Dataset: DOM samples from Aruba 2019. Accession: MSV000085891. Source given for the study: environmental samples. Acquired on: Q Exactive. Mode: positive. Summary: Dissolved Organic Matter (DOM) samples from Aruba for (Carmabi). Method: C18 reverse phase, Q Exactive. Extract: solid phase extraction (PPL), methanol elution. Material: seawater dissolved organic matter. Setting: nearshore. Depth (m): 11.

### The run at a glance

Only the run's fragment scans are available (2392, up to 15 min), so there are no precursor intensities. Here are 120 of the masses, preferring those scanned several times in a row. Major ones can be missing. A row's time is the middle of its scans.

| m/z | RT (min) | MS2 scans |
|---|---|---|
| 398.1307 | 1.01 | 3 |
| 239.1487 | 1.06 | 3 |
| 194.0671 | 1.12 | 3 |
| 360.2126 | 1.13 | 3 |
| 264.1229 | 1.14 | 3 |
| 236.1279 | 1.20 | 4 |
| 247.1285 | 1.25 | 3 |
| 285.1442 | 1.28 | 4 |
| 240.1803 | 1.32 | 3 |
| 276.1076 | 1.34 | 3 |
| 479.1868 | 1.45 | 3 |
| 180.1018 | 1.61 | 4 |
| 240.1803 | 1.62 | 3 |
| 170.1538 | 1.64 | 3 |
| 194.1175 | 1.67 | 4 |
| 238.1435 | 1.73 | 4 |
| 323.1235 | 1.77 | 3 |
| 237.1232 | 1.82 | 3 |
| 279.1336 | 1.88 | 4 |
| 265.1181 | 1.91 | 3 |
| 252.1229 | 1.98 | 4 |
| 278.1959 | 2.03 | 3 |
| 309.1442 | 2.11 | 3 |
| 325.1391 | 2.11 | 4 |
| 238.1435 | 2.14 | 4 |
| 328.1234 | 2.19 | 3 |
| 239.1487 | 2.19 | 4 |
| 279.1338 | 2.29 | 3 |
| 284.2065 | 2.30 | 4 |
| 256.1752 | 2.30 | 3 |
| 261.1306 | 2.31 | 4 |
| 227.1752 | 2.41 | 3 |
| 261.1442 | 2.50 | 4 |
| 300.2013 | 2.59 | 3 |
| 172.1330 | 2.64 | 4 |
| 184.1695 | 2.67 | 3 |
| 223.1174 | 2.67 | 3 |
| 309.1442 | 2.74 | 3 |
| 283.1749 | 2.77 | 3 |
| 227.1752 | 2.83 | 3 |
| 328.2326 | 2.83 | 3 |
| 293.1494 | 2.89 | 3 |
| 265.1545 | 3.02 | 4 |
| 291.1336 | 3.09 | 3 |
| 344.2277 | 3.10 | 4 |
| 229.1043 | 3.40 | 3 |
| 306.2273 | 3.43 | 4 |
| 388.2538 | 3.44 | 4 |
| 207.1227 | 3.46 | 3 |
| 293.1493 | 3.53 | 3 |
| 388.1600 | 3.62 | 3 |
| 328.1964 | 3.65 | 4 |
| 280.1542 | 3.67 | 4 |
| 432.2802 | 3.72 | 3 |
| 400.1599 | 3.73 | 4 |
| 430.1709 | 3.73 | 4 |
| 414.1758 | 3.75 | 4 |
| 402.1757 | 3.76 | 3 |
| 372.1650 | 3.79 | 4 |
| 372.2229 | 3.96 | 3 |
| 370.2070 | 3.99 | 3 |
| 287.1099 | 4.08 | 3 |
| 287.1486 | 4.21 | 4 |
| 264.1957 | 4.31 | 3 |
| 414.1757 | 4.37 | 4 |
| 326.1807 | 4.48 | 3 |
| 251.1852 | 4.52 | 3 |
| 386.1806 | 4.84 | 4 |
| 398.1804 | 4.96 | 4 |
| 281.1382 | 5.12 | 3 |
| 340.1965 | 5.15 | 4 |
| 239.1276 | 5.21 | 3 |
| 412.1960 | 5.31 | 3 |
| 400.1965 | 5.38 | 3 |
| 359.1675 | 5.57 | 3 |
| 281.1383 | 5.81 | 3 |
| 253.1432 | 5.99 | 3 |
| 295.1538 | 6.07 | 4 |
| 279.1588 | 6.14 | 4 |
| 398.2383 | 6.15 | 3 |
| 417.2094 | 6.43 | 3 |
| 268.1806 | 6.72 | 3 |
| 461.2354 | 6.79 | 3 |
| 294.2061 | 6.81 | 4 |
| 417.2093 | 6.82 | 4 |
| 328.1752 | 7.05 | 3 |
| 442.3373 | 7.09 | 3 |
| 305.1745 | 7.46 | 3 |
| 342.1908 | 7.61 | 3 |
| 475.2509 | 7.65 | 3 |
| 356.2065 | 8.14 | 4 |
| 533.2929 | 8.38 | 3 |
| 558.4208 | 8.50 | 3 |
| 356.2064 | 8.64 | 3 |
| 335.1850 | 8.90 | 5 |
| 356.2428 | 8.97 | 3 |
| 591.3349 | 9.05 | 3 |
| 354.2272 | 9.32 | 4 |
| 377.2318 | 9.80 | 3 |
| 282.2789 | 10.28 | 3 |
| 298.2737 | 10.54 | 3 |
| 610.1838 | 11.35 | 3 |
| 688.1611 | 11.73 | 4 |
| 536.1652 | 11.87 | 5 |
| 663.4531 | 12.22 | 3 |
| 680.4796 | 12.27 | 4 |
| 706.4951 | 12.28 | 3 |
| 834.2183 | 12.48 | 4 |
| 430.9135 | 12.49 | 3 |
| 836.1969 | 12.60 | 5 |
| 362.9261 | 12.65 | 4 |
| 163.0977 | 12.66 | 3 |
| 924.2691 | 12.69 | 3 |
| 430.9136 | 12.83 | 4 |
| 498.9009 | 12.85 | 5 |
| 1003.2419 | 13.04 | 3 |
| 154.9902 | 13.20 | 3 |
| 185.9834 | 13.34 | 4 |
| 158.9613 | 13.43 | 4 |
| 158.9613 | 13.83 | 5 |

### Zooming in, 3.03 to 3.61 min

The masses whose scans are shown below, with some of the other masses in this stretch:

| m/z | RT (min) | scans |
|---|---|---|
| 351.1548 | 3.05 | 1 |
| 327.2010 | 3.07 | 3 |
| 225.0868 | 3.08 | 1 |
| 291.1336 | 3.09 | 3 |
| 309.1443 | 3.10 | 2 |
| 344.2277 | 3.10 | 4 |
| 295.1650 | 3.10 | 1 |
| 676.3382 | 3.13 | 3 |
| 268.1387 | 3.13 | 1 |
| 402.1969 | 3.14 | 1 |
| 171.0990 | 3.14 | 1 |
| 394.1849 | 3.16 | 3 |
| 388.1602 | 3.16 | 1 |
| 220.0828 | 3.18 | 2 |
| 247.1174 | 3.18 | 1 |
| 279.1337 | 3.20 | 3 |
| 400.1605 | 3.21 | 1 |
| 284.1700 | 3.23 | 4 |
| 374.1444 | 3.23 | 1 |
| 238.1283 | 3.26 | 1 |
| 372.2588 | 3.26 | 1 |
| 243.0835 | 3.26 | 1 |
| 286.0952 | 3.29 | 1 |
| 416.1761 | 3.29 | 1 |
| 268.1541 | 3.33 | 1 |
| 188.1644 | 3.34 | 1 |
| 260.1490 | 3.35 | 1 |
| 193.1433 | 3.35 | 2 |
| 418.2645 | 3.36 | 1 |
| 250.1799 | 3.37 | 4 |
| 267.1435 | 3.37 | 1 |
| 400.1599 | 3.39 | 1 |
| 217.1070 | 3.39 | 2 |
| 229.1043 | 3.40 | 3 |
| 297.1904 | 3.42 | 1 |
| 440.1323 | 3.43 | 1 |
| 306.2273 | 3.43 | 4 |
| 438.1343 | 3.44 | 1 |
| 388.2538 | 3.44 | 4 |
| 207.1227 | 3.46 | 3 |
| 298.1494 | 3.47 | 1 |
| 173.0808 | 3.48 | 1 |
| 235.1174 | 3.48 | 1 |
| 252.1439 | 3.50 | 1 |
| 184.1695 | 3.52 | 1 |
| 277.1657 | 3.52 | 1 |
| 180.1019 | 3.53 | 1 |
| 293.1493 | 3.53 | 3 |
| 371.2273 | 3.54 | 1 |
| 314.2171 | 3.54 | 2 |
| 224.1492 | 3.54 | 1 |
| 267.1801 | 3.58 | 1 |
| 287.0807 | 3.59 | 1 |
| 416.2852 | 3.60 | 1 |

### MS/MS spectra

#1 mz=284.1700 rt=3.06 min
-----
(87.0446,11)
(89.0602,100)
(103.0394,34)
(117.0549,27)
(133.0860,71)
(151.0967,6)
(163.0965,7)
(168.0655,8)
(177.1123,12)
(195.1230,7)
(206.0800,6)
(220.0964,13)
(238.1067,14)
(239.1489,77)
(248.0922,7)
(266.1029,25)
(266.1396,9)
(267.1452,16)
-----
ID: Likely formula C11H22O7 ([M+NH4]+, ion C11H26NO7+). (p = 0.98).
Assigned peaks:
- 267.1452: C11H23O7+
- 239.1489: C10H23O6+
- 195.1230: C8H19O5+
- 177.1123: C8H17O4+
- 168.0655: C8H10NO3+
- 163.0965: C7H15O4+
- 151.0967: C6H15O4+
- 133.0860: C6H13O3+
- 117.0549: C5H9O3+
- 103.0394: C4H7O3+
- 89.0602: C4H9O2+
- 87.0446: C4H7O2+
Candidates for C11H22O7 [M+NH4]+, with the chance of each:
- O=COCCOCCOCCOCCOCCO (in silico) 0.10
- COC(=O)COCCOCCOCCOCCO 0.04
- none of these 0.86

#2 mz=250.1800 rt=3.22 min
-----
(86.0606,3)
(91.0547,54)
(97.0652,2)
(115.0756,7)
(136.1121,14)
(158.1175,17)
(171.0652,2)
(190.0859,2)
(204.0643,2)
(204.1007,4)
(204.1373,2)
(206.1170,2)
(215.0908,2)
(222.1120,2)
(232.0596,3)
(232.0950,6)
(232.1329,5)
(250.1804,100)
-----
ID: Likely formula C15H24NO2 ([M]+, ion C15H24NO2+). (p = 0.71).
Assigned peaks:
- 250.1804: C15H24NO2+ precursor
- 158.1175: C8H16NO2+
- 136.1121: C9H14N+
- 115.0756: C6H11O2+
- 97.0652: C6H9O+
- 91.0547: C7H7+
- 86.0606: C4H8NO+
Candidates for C15H24NO2 [M]+, with the chance of each:
- COC(=O)CCCC[N+](C)(C)Cc1ccccc1 (in silico) 0.08
- C[N+](C)(CCCCCC(=O)O)Cc1ccccc1 (in silico) 0.03
- benzyl-dimethyl-(3-propanoyloxypropyl)azanium, CCC(=O)OCCC[N+](C)(C)Cc1ccccc1 0.03
- none of these 0.86

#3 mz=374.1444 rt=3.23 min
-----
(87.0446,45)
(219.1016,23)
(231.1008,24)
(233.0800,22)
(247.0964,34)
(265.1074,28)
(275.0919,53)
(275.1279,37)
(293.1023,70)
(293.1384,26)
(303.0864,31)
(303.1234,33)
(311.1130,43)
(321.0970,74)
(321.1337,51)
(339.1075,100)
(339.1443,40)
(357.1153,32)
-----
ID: Likely formula C16H20O9 ([M+NH4]+, ion C16H24NO9+). (p = 0.98).
Assigned peaks:
- 339.1075: C16H19O8+
- 321.0970: C16H17O7+
- 311.1130: C15H19O7+
- 303.0864: C16H15O6+
- 293.1023: C15H17O6+
- 275.0919: C15H15O5+
- 265.1074: C14H17O5+
- 247.0964: C14H15O4+
- 219.1016: C13H15O3+
- 87.0446: C4H7O2+

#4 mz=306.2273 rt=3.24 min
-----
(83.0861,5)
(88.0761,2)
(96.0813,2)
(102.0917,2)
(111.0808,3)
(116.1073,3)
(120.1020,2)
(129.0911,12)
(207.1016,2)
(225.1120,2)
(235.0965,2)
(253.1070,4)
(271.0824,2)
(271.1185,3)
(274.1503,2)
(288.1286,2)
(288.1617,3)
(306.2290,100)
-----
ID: Ion formula probably C15H32NO5+. The call may need more than this one scan. (p = 0.64).
Assigned peaks:
- 306.2290: C15H32NO5+ precursor
- 129.0911: C7H13O2+
- 111.0808: C7H11O+
- 83.0861: C6H11+

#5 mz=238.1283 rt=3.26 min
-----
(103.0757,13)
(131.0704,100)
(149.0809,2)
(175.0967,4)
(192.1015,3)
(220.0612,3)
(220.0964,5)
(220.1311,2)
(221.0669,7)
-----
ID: Ion formula C9H20NO6+; adduct and structure open. (p = 0.94).
Assigned peaks:
- 175.0967: C8H15O4+
- 131.0704: C6H11O3+
- 103.0757: C5H11O2+

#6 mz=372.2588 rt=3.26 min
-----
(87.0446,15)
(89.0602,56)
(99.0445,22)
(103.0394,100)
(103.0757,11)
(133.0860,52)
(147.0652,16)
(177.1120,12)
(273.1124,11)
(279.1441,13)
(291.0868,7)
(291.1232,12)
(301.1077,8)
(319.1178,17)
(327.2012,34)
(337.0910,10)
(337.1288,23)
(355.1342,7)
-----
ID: Likely formula C16H34O8 ([M+NH4]+, ion C16H38NO8+). (p = 0.94). Likely class: Organooxygen compounds.
Assigned peaks:
- 327.2012: C14H31O8+
- 177.1120: C8H17O4+
- 147.0652: C6H11O4+
- 133.0860: C6H13O3+
- 103.0757: C5H11O2+
- 103.0394: C4H7O3+
- 99.0445: C5H7O2+
- 89.0602: C4H9O2+
- 87.0446: C4H7O2+

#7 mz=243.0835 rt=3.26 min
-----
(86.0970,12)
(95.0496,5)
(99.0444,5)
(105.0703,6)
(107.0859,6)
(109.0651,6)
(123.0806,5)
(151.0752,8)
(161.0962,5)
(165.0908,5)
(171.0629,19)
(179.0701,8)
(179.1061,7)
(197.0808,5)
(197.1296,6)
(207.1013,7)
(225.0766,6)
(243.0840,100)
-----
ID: Low-mass fragments fit 105.0703 C8H9+, 99.0444 C5H7O2+.

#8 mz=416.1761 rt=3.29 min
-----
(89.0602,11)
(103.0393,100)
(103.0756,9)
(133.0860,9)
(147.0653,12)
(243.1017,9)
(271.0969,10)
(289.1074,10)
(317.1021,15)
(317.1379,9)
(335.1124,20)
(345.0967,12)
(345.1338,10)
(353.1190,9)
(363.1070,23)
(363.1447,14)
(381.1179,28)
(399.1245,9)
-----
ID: Low-mass fragments fit 147.0653 C6H11O4+, 133.0860 C6H13O3+, 103.0756 C5H11O2+, 103.0393 C4H7O3+, 89.0602 C4H9O2+.

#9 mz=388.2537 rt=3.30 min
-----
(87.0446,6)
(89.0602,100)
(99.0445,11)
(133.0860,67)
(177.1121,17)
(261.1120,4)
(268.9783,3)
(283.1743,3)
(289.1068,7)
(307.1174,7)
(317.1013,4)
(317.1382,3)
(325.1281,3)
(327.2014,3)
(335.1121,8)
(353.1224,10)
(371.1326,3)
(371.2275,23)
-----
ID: [M+NH4]+ of C16H34O9; best candidate, uncertain: Octaethylene glycol, OCCOCCOCCOCCOCCOCCOCCOCCO. (p = 0.61). Likely class: Organooxygen compounds.
Assigned peaks:
- 371.2275: C16H35O9+
- 177.1121: C8H17O4+
- 133.0860: C6H13O3+
- 99.0445: C5H7O2+
- 89.0602: C4H9O2+
- 87.0446: C4H7O2+
Candidates for C16H34O9 [M+NH4]+, with the chance of each:
- Octaethylene glycol, OCCOCCOCCOCCOCCOCCOCCOCCO 0.61
- none of these 0.39

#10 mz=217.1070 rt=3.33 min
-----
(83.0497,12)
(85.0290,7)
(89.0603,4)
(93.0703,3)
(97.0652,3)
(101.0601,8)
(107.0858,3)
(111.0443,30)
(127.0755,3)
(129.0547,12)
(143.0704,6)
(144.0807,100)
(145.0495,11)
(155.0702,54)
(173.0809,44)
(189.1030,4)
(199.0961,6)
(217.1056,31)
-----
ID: Ion formula probably C10H17O5+. (p = 0.61).
Assigned peaks:
- 217.1056: C10H17O5+ precursor
- 199.0961: C10H15O4+
- 173.0809: C8H13O4+
- 155.0702: C8H11O3+
- 145.0495: C6H9O4+
- 143.0704: C7H11O3+
- 129.0547: C6H9O3+
- 111.0443: C6H7O2+
- 101.0601: C5H9O2+
- 89.0603: C4H9O2+
- 85.0290: C4H5O2+
- 83.0497: C5H7O+

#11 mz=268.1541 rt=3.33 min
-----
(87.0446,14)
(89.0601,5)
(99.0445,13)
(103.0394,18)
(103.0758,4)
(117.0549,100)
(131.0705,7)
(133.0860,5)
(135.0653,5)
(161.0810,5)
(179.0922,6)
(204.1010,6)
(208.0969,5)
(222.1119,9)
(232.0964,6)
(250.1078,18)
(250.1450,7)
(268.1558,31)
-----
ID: Ion formula C14H22NO4+; adduct and structure open. (p = 0.97).
Assigned peaks:
- 268.1558: C14H22NO4+ precursor
- 250.1450: C14H20NO3+
- 222.1119: C12H16NO3+
- 208.0969: C11H14NO3+
- 161.0810: C7H13O4+
- 135.0653: C5H11O4+
- 131.0705: C6H11O3+
- 117.0549: C5H9O3+
- 103.0758: C5H11O2+
- 103.0394: C4H7O3+
- 99.0445: C5H7O2+
- 87.0446: C4H7O2+

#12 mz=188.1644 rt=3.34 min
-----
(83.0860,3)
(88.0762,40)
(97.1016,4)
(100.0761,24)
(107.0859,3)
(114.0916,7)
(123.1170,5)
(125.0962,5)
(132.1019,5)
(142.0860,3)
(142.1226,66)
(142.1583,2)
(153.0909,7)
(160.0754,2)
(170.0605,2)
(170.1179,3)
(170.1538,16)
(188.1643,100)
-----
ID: Likely formula C10H21NO2 ([M+H]+, ion C10H22NO2+). (p = 0.73).
Assigned peaks:
- 188.1643: C10H22NO2+ precursor
- 170.1538: C10H20NO+
- 142.1226: C8H16NO+
- 132.1019: C6H14NO2+
- 125.0962: C8H13O+
- 123.1170: C9H15+
- 114.0916: C6H12NO+
- 100.0761: C5H10NO+
- 97.1016: C7H13+
- 88.0762: C4H10NO+
- 83.0860: C6H11+

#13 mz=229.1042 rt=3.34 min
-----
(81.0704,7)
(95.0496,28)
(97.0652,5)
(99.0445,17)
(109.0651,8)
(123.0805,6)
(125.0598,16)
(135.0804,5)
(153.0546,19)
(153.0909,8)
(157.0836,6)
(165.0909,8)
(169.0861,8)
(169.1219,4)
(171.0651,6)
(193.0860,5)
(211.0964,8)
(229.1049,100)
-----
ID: Ion formula probably C9H18NaO5+. The call may need more than this one scan. (p = 0.68).
Assigned peaks:
- 229.1049: C9H18NaO5+ precursor
- 169.0861: C9H13O3+
- 157.0836: C6H14NaO3+
- 153.0909: C9H13O2+
- 135.0804: C9H11O+
- 125.0598: C7H9O2+
- 123.0805: C8H11O+
- 109.0651: C7H9O+
- 99.0445: C5H7O2+
- 97.0652: C6H9O+
- 95.0496: C6H7O+
- 81.0704: C6H9+

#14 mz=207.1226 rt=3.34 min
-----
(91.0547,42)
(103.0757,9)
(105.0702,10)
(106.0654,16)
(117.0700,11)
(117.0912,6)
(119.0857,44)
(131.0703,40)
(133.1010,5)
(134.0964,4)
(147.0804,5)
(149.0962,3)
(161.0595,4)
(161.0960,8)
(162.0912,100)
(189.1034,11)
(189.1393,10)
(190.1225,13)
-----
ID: Ion formula probably C9H19O5+. A better scan would help confirm this.

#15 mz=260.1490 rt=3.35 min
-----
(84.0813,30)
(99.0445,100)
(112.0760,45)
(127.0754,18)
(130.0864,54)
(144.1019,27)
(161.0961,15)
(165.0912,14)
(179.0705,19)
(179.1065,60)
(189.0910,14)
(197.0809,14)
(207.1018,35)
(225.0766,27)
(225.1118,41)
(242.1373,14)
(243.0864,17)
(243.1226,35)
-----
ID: Ion formula C12H22NO5+; adduct and structure open. (p = 0.99).
Assigned peaks:
- 243.1226: C12H19O5+
- 225.1118: C12H17O4+
- 207.1018: C12H15O3+
- 197.0809: C10H13O4+
- 189.0910: C12H13O2+
- 179.1065: C11H15O2+
- 179.0705: C10H11O3+
- 165.0912: C10H13O2+
- 161.0961: C11H13O+
- 127.0754: C7H11O2+
- 99.0445: C5H7O2+

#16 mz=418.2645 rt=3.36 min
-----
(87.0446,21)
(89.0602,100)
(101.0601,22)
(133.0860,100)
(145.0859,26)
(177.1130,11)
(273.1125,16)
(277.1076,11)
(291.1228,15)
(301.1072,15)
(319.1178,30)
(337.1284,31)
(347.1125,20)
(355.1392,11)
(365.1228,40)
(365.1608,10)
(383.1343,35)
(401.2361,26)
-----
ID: Low-mass fragments fit 145.0859 C7H13O3+, 133.0860 C6H13O3+, 101.0601 C5H9O2+, 89.0602 C4H9O2+, 87.0446 C4H7O2+. Possible markers: 133.0860 (polyethylene glycol unit), 89.0602 (polyethylene glycol unit).

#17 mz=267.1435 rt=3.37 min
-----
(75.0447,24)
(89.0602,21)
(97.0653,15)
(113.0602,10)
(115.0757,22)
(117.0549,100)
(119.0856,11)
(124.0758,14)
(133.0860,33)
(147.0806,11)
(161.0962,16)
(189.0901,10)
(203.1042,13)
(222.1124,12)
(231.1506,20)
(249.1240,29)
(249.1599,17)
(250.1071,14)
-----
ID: Likely formula C11H22O7 ([M+H]+, ion C11H23O7+). (p = 0.95). Likely class: Carboxylic acids and derivatives.
Assigned peaks:
- 147.0806: C10H11O+
- 133.0860: C6H13O3+
- 119.0856: C9H11+
- 117.0549: C5H9O3+
- 115.0757: C6H11O2+
- 113.0602: C6H9O2+
- 97.0653: C6H9O+
- 89.0602: C4H9O2+
- 75.0447: C3H7O2+

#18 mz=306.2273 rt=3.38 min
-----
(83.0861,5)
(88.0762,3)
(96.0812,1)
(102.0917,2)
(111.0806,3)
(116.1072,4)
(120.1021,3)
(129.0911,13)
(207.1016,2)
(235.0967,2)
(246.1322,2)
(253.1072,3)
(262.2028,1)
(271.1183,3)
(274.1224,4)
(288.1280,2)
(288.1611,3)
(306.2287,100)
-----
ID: Ion formula probably C15H32NO5+. The call may need more than this one scan. (p = 0.55).
Assigned peaks:
- 306.2287: C15H32NO5+ precursor
- 129.0911: C7H13O2+
- 111.0806: C7H11O+
- 83.0861: C6H11+

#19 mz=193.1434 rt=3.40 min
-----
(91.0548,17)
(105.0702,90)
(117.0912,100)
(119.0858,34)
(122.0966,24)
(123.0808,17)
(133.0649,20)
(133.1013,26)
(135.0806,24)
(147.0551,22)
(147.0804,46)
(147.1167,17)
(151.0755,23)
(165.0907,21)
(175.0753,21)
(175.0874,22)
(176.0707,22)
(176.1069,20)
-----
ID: Likely formula C9H20O4 ([M+H]+, ion C9H21O4+).

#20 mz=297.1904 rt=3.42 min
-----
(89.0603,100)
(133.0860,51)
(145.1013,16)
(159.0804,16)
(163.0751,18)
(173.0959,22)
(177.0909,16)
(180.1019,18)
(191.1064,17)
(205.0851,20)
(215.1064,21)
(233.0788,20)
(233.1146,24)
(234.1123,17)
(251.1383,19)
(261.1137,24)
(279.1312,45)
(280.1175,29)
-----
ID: Low-mass fragments fit 133.0860 C6H13O3+, 89.0603 C4H9O2+. Possible markers: 133.0860 (polyethylene glycol unit), 89.0603 (polyethylene glycol unit).

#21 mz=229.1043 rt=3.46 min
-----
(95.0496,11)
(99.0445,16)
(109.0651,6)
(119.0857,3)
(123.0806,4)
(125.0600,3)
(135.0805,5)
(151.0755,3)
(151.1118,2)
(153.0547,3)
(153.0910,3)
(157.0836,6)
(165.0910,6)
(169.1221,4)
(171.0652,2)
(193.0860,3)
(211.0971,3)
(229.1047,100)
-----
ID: Ion formula probably C9H18NaO5+. Another ion of the same compound would help confirm this. (p = 0.77).
Assigned peaks:
- 229.1047: C9H18NaO5+ precursor
- 157.0836: C6H14NaO3+
- 153.0910: C9H13O2+
- 151.0755: C9H11O2+
- 135.0805: C9H11O+
- 125.0600: C7H9O2+
- 123.0806: C8H11O+
- 119.0857: C9H11+
- 109.0651: C7H9O+
- 99.0445: C5H7O2+
- 95.0496: C6H7O+

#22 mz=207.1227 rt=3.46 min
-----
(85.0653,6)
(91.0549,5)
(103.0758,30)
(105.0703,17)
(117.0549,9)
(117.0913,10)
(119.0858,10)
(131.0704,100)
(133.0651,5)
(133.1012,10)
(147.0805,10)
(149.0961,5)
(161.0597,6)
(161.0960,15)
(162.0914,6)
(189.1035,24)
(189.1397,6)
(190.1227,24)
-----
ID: Ranked ion formulas (unconfirmed): C9H19O5+, score 0.69. The first would be C9H18O5 as [M+H]+. Under C9H19O5+: peaks explained: 131.0704 C6H11O3+, 117.0913 C6H13O2+, 117.0549 C5H9O3+, 105.0703 C8H9+, 103.0758 C5H11O2+, 91.0549 C7H7+, 85.0653 C5H9O+.

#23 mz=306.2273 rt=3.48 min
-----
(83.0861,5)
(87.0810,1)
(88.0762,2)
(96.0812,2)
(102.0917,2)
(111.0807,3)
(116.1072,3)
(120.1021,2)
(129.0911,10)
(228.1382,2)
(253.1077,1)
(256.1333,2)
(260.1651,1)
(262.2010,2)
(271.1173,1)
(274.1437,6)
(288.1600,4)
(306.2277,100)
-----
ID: Low-mass fragments fit 129.0911 C7H13O2+, 120.1021 C5H14NO2+, 116.1072 C6H14NO+, 102.0917 C5H12NO+, 96.0812 C6H10N+, 88.0762 C4H10NO+, 87.0810 C5H11O+, 83.0861 C6H11+.

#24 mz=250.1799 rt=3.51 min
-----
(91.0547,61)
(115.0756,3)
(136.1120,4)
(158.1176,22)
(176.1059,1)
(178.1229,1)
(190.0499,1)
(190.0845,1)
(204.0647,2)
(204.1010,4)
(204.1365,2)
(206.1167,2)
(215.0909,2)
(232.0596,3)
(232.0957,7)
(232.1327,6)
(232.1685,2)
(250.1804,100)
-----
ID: Ion formula C15H24NO2+; adduct and structure open. A better scan would help confirm this. (p = 0.97).
Assigned peaks:
- 250.1804: C15H24NO2+ precursor
- 158.1176: C8H16NO2+
- 136.1120: C9H14N+
- 115.0756: C6H11O2+
- 91.0547: C7H7+
Candidates for C15H24NO2 [M]+, with the chance of each:
- C[N+](C)(CCCCCC(=O)O)Cc1ccccc1 (in silico) 0.12
- none of these 0.88

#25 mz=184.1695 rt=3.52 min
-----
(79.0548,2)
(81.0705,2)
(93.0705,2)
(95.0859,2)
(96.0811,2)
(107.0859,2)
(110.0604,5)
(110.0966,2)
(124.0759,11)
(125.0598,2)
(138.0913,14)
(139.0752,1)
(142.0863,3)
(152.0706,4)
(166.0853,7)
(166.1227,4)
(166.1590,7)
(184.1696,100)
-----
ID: Likely formula C11H21NO ([M+H]+, ion C11H22NO+).

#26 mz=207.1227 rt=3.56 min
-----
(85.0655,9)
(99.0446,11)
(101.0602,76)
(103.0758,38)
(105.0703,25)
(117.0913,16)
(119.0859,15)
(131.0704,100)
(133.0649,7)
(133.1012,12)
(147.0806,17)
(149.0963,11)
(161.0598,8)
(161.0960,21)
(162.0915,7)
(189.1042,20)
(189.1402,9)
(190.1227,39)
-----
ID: Ion formula probably C9H19O5+. (p = 0.79).
Assigned peaks:
- 131.0704: C6H11O3+
- 117.0913: C6H13O2+
- 105.0703: C8H9+
- 103.0758: C5H11O2+
- 101.0602: C5H9O2+
- 99.0446: C5H7O2+
- 85.0655: C5H9O+
Candidates for C9H18O5 [M+H]+, with the chance of each:
- 2-(2-hydroxypropoxy)propyl 2-hydroxypropanoate, CC(O)COC(C)COC(=O)C(C)O 0.13
- CC(O)COCC(C)OC(=O)C(C)O (in silico) 0.05
- none of these 0.82

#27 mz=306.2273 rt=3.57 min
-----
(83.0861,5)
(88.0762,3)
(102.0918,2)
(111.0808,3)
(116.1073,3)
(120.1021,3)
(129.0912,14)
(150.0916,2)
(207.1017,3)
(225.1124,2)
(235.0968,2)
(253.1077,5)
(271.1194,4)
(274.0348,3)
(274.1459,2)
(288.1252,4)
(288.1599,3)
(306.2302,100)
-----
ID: Low-mass fragments fit 129.0912 C7H13O2+, 120.1021 C5H14NO2+, 116.1073 C6H14NO+, 102.0918 C5H12NO+, 88.0762 C4H10NO+, 83.0861 C6H11+.

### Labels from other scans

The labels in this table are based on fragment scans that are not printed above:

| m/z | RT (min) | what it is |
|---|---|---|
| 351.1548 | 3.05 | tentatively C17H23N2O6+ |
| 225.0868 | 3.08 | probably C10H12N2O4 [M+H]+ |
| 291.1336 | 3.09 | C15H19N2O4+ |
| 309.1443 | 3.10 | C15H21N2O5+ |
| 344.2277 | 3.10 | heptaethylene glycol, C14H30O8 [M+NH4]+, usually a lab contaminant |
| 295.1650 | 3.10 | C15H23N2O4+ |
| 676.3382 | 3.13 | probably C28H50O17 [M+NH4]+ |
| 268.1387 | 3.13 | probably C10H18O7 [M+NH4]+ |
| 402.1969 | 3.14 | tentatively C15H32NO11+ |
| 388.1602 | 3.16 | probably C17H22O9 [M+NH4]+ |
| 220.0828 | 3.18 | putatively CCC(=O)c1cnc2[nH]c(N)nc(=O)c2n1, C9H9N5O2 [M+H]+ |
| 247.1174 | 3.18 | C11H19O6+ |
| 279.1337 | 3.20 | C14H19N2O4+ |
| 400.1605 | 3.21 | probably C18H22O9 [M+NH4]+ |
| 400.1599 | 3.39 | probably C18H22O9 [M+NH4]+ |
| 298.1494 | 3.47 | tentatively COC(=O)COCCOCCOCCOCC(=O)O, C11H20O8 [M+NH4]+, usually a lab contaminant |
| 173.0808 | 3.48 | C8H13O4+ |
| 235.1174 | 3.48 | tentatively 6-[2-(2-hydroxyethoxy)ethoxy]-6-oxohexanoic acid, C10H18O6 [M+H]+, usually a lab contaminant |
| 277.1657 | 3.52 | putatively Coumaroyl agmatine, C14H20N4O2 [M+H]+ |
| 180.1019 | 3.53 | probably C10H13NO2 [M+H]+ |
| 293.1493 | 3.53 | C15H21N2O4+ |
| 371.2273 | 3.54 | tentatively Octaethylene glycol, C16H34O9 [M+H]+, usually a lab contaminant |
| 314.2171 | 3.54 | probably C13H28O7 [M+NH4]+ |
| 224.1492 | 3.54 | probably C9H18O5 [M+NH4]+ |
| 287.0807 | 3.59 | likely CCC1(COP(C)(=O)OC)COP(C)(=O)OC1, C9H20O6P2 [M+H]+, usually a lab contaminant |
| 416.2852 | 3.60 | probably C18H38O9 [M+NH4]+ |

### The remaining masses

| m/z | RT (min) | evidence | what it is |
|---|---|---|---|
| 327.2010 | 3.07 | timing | probably [M+H]+ of the molecule that gives 344.2277 (heptaethylene glycol), usually a lab contaminant |
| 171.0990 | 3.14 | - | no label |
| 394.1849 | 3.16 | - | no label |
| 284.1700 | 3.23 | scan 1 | probably C11H22O7 [M+NH4]+ |
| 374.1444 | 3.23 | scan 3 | probably C16H20O9 [M+NH4]+ |
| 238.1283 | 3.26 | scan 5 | C9H20NO6+ |
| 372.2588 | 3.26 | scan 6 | probably C16H34O8 [M+NH4]+ |
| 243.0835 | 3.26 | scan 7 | no label |
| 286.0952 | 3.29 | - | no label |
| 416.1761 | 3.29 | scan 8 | no label |
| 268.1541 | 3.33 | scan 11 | C14H22NO4+ |
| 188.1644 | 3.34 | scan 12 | probably C10H21NO2 [M+H]+ |
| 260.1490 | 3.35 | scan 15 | C12H22NO5+ |
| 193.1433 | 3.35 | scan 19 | probably C9H20O4 [M+H]+ |
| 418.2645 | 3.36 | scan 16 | no label |
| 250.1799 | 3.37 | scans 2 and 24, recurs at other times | probably C15H24NO2 [M]+ (perhaps background, or a peak's tail) |
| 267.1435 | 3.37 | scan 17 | probably C11H22O7 [M+H]+ |
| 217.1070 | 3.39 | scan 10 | tentatively C10H17O5+ |
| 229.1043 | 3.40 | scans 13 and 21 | tentatively C9H18NaO5+ |
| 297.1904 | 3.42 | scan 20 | no label |
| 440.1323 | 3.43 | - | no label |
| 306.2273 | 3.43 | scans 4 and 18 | tentatively C15H32NO5+ |
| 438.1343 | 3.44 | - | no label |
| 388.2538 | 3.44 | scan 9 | tentatively Octaethylene glycol, C16H34O9 [M+NH4]+, usually a lab contaminant |
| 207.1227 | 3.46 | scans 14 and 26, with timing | probably [M+H]+ of the molecule that gives 224.1492 (C9H18O5) |
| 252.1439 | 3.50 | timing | probably [M+NH4]+ of the molecule that gives 235.1174 (C10H18O6), usually a lab contaminant |
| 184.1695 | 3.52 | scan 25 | probably C11H21NO [M+H]+ |
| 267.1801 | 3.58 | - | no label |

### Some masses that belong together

- At 3.10 min, 2 masses probably come from one molecule, heptaethylene glycol (C14H30O8), usually a lab contaminant: 344.2277 [M+NH4]+ and 327.2010 [M+H]+.
- At 3.48 min, 2 masses probably come from one molecule, tentatively 6-[2-(2-hydroxyethoxy)ethoxy]-6-oxohexanoic acid (C10H18O6), usually a lab contaminant: 235.1174 [M+H]+ and 252.1439 [M+NH4]+.
- At 3.54 min, 2 masses probably come from one molecule, C9H18O5: 224.1492 [M+NH4]+ and 207.1227 [M+H]+.